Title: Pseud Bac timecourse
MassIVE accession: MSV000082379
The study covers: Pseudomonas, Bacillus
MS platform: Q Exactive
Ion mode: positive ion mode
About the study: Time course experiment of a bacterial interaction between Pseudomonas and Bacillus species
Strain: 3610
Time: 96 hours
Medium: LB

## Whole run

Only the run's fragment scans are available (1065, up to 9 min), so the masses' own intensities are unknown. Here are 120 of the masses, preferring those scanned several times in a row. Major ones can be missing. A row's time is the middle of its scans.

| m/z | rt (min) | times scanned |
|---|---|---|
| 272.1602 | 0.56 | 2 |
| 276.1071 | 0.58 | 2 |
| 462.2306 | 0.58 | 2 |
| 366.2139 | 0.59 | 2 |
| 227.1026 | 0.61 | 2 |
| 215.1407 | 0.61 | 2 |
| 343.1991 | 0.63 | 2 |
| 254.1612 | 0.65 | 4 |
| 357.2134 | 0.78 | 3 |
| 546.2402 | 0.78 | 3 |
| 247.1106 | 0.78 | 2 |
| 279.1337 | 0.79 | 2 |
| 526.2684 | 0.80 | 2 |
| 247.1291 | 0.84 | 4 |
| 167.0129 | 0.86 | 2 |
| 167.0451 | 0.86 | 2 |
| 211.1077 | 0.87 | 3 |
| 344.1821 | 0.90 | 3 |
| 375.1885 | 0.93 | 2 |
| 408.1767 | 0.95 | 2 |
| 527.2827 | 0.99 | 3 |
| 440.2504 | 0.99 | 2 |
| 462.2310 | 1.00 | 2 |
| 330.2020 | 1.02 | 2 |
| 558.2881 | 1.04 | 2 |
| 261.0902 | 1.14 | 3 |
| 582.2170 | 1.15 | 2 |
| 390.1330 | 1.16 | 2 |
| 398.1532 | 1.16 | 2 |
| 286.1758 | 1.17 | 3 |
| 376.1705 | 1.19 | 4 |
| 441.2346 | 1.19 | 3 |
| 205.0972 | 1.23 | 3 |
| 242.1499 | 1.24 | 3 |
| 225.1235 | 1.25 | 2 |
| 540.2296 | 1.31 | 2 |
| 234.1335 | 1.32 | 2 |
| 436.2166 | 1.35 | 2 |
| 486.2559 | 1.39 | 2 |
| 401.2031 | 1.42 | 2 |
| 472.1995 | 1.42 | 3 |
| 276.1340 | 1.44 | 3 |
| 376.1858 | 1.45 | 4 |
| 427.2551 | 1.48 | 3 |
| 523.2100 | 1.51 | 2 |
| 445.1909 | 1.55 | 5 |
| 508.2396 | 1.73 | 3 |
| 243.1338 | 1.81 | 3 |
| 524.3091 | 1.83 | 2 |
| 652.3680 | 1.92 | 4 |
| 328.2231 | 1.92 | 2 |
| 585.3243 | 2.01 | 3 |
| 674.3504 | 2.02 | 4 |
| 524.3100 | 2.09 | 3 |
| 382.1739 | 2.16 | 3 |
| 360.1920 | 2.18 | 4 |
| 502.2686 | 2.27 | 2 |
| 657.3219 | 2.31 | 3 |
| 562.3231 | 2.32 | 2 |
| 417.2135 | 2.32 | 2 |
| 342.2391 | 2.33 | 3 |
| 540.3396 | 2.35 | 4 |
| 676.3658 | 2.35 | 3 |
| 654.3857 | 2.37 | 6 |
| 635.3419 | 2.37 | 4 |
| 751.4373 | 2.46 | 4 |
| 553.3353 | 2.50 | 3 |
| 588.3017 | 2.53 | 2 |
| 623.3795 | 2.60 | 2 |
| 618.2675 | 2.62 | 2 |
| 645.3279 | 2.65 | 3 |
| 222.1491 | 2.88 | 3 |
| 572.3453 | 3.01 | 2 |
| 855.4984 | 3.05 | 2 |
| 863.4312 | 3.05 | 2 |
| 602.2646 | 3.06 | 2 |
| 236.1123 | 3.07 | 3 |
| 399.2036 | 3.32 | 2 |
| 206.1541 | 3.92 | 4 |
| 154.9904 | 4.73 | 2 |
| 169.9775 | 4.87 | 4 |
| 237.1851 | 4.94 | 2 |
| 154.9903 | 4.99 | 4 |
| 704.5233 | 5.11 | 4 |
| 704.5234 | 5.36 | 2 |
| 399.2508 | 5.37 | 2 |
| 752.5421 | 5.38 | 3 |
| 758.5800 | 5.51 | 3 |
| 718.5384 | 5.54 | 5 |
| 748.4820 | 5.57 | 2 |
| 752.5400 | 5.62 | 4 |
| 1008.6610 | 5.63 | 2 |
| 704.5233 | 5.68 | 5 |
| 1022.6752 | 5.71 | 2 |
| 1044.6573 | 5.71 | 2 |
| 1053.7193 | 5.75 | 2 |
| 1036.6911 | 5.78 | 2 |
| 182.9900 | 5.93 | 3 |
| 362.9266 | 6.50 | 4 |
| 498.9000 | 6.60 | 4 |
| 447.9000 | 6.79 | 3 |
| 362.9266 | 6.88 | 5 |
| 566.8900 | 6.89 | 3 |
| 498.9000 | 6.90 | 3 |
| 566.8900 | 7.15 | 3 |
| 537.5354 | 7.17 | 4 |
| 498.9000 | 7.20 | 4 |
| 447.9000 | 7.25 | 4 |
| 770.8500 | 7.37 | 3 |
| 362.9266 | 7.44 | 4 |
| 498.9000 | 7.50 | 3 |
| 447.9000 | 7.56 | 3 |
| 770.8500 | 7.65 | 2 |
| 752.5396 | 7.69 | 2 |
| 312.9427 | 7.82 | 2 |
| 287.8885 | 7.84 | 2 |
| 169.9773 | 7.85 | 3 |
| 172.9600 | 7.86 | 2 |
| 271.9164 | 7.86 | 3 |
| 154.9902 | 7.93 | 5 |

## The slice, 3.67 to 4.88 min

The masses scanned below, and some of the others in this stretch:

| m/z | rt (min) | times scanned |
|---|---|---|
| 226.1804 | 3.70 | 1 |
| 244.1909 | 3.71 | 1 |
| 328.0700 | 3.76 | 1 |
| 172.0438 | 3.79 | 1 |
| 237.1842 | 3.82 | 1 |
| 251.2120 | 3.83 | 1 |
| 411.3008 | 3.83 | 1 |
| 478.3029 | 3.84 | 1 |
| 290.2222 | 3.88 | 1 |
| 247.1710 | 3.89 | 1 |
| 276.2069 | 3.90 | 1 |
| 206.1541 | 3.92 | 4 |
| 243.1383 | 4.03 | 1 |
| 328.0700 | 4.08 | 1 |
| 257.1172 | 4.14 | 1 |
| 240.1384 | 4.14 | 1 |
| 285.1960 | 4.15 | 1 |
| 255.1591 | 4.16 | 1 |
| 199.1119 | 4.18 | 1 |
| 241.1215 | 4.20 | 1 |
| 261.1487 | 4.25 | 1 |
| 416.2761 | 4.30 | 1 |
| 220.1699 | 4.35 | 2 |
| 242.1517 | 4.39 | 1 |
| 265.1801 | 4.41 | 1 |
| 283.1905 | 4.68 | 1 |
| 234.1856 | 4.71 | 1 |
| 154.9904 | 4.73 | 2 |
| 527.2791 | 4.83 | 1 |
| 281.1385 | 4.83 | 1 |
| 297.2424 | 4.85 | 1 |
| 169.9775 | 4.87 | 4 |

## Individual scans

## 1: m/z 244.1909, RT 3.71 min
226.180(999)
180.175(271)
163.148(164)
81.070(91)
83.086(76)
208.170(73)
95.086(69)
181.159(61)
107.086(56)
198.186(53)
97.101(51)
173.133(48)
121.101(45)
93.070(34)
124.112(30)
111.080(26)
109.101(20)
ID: Ion C13H26NO3+, likely [M+H]+ of C13H25NO3; structure open. (p = 0.99).
Annotated peaks: m/z 81.070 C6H9+; m/z 83.086 C6H11+; m/z 95.086 C7H11+; m/z 97.101 C7H13+; m/z 107.086 C8H11+; m/z 121.101 C9H13+; m/z 163.148 C12H19+; m/z 173.133 C13H17+; m/z 180.175 C12H22N+ loss of CH2O2 + H2O; m/z 181.159 C12H21O+ loss of CH5NO2; m/z 198.186 C12H24NO+ loss of CH2O2; m/z 208.170 C13H22NO+ loss of 2 H2O; m/z 226.180 C13H24NO2+ loss of H2O
Ranked candidates for C13H25NO3 [M+H]+: 13-amino-13-oxotridecanoic acid, NC(=O)CCCCCCCCCCCC(=O)O (in silico): 0.21; other: 0.79

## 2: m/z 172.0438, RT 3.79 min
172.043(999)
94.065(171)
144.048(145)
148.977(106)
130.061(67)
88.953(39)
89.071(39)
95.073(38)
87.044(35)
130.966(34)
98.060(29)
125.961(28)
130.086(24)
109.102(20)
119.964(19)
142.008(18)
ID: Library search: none. No confident formula. Mass differences fit CO to 144.048. Fragments with one fitting formula: 98.060 C5H8NO+, 94.065 C6H8N+, 87.044 C4H7O2+.

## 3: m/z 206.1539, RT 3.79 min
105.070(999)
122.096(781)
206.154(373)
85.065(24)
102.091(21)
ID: The ion is C13H20NO+. (p = 1.00).
Annotated peaks: m/z 105.070 C8H9+; m/z 122.096 C8H12N+ loss of C5H8O; m/z 206.154 precursor

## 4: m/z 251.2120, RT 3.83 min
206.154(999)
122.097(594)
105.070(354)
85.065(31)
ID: The ion is C15H27N2O+. (p = 0.98).
Annotated peaks: m/z 105.070 C8H9+; m/z 122.097 C8H12N+; m/z 206.154 C13H20NO+ loss of C2H7N

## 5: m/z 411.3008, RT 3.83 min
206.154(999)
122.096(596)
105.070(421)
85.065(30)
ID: Ion C26H39N2O2+, likely [2M+H]+ of C13H19NO; structure open. (p = 0.92). Likely class: Fatty Acyls. This ion alone may not settle the call.
Annotated peaks: m/z 105.070 C8H9+; m/z 122.096 C8H12N+; m/z 206.154 C13H20NO+

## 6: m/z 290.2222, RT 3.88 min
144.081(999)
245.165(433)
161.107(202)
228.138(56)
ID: Ion C17H28N3O+, likely [M+NH4]+ of C17H24N2O; structure open. (p = 0.87).
Annotated peaks: m/z 144.081 C10H10N+; m/z 161.107 C10H13N2+; m/z 245.165 C15H21N2O+ loss of C2H7N
Ranked candidates for C17H24N2O [M+NH4]+: C7:0 Tryptamine, CCCCCCC(=O)NCCc1c[nH]c2ccccc12 (in silico): 0.15; other: 0.85

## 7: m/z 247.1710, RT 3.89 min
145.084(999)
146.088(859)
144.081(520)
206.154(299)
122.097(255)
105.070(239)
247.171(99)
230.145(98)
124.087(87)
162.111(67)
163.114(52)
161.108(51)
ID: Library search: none. No confident formula. Fragments with one fitting formula: 105.070 C8H9+.

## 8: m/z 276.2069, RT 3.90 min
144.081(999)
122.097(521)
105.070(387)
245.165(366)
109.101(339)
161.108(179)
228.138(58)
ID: Ion C16H26N3O+, likely [M+H]+ of C16H25N3O; structure open. (p = 0.87).
Annotated peaks: m/z 105.070 C8H9+; m/z 109.101 C8H13+; m/z 122.097 C8H12N+; m/z 144.081 C10H10N+; m/z 161.108 C10H13N2+; m/z 245.165 C15H21N2O+ loss of CH5N

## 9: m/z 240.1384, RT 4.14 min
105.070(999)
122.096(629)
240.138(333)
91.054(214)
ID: The ion is C16H18NO+. (p = 1.00).
Annotated peaks: m/z 91.054 C7H7+; m/z 105.070 C8H9+; m/z 122.096 C8H12N+; m/z 240.138 precursor

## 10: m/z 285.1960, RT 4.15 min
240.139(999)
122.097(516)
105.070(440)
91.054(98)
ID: Best ion formula, uncertain: C18H25N2O+. (p = 0.65).
Annotated peaks: m/z 91.054 C7H7+; m/z 105.070 C8H9+; m/z 122.097 C8H12N+; m/z 240.139 C16H18NO+ loss of C2H7N

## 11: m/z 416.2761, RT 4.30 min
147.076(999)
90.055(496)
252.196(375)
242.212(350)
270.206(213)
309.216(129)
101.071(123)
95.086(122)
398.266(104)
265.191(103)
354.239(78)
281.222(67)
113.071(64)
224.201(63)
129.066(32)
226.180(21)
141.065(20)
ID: Ion C20H38N3O6+, likely [M+H]+ of C20H37N3O6; structure open. (p = 0.96). Likely class: Carboxylic acids and derivatives.
Annotated peaks: m/z 90.055 C3H8NO2+; m/z 95.086 C7H11+; m/z 101.071 C4H9N2O+; m/z 113.071 C5H9N2O+; m/z 147.076 C5H11N2O3+; m/z 224.201 C14H26NO+; m/z 242.212 C14H28NO2+; m/z 252.196 C15H26NO2+; m/z 265.191 C15H25N2O2+; m/z 270.206 C15H28NO3+; m/z 281.222 C16H29N2O2+; m/z 309.216 C17H29N2O3+; m/z 354.239 C18H32N3O4+ loss of C2H6O2; m/z 398.266 C20H36N3O5+ loss of H2O

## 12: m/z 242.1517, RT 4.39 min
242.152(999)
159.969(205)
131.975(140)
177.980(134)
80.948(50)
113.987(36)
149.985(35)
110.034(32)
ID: The ion is C14H21NNaO+. This ion alone may not settle the call.

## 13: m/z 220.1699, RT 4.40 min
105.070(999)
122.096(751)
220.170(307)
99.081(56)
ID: Ion C14H22NO+, likely [M+H]+ of C14H21NO; structure open. (p = 1.00). Likely class: Fatty Acyls.
Annotated peaks: m/z 99.081 C6H11O+; m/z 105.070 C8H9+; m/z 122.096 C8H12N+ loss of C6H10O; m/z 220.170 precursor
Ranked candidates for C14H21NO [M+H]+: 3-methyl-N-(2-phenylethyl)pentanamide, CCC(C)CC(=O)NCCc1ccccc1: 0.13; Phenylethylamide 219.2, CCCCCC(=O)NCCc1ccccc1: 0.09; other: 0.78

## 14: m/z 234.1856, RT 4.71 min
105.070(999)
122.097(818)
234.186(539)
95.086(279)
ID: Ion C15H24NO+, likely [M+H]+ of C15H23NO; structure open. (p = 0.97).
Annotated peaks: m/z 95.086 C7H11+; m/z 105.070 C8H9+; m/z 122.097 C8H12N+; m/z 234.186 precursor
Ranked candidates for C15H23NO [M+H]+: 5-methyl-N-(2-phenylethyl)hexanamide, CC(C)CCCC(=O)NCCc1ccccc1: 0.16; 4-methyl-N-(2-phenylethyl)hexanamide, CCC(C)CCC(=O)NCCc1ccccc1: 0.08; other: 0.76

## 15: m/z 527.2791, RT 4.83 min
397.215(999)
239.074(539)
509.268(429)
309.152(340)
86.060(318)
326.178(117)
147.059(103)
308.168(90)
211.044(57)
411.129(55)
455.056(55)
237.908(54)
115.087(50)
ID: Best ion formula, uncertain: C26H43N2O7S+. (p = 0.50).
Annotated peaks: m/z 86.060 C4H8NO+; m/z 115.087 C5H11N2O+; m/z 147.059 C5H11N2OS+; m/z 239.074 C12H15O3S+; m/z 308.168 C17H26NO2S+; m/z 309.152 C17H25O3S+; m/z 326.178 C17H28NO3S+; m/z 397.215 C20H33N2O4S+; m/z 509.268 C26H41N2O6S+ loss of H2O

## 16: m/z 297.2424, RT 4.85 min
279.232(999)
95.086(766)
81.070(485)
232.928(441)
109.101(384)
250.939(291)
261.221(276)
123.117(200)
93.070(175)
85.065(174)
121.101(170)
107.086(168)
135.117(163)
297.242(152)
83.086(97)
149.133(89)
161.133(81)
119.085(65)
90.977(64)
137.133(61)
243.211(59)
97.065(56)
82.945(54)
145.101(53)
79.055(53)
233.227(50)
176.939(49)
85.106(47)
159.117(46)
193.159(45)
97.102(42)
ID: The ion is C18H33O3+. (p = 1.00).
Annotated peaks: m/z 79.055 C6H7+; m/z 81.070 C6H9+; m/z 83.086 C6H11+; m/z 85.065 C5H9O+; m/z 93.070 C7H9+; m/z 95.086 C7H11+; m/z 97.065 C6H9O+; m/z 97.102 C7H13+; m/z 107.086 C8H11+; m/z 109.101 C8H13+; m/z 119.085 C9H11+; m/z 121.101 C9H13+; m/z 123.117 C9H15+; m/z 135.117 C10H15+; m/z 137.133 C10H17+; m/z 145.101 C11H13+; m/z 149.133 C11H17+; m/z 159.117 C12H15+; m/z 161.133 C12H17+; m/z 193.159 C13H21O+; m/z 233.227 C17H29+ loss of CH2O2 + H2O; m/z 243.211 C18H27+ loss of 3 H2O; m/z 261.221 C18H29O+ loss of 2 H2O; m/z 279.232 C18H31O2+ loss of H2O; m/z 297.242 precursor

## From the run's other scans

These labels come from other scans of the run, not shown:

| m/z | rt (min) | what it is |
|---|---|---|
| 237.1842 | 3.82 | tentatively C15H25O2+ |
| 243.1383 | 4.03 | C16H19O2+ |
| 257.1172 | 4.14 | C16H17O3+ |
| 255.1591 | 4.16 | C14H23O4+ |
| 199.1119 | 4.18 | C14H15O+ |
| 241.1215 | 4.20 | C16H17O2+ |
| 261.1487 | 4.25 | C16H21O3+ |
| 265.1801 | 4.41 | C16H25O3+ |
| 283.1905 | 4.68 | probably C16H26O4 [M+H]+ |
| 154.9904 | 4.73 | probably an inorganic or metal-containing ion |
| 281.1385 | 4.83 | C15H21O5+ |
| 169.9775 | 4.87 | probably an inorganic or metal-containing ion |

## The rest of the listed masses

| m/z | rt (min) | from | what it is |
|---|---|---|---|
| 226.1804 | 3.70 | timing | probably [M+H-H2O]+ of the molecule that gives 244.1909 (C13H25NO3) |
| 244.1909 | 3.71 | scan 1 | probably C13H25NO3 [M+H]+ |
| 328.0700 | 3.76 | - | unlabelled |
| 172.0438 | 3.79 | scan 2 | unlabelled |
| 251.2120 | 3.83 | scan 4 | C15H27N2O+ |
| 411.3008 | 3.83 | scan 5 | probably C13H19NO [2M+H]+ |
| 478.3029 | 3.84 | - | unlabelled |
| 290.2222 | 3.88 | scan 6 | probably C17H24N2O [M+NH4]+ |
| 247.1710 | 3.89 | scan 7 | unlabelled |
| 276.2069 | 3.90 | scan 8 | probably C16H25N3O [M+H]+ |
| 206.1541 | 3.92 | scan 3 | C13H20NO+ |
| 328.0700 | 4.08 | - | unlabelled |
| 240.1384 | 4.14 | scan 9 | C16H18NO+ |
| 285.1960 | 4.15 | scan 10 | tentatively C18H25N2O+ |
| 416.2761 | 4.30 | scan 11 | probably C20H37N3O6 [M+H]+ |
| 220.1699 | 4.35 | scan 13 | probably C14H21NO [M+H]+ |
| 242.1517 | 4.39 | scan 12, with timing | probably [M+Na]+ of the molecule that gives 220.1699 (C14H21NO) |
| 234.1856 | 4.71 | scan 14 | probably C15H23NO [M+H]+ |
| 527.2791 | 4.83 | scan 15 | tentatively C26H43N2O7S+ |
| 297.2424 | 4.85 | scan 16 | C18H33O3+ |

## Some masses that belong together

- At 3.71 min, 2 masses probably come from one molecule, C13H25NO3: 244.1909 [M+H]+ and 226.1804 [M+H-H2O]+.
- At 4.35 min, 2 masses probably come from one molecule, C14H21NO: 220.1699 [M+H]+ and 242.1517 [M+Na]+.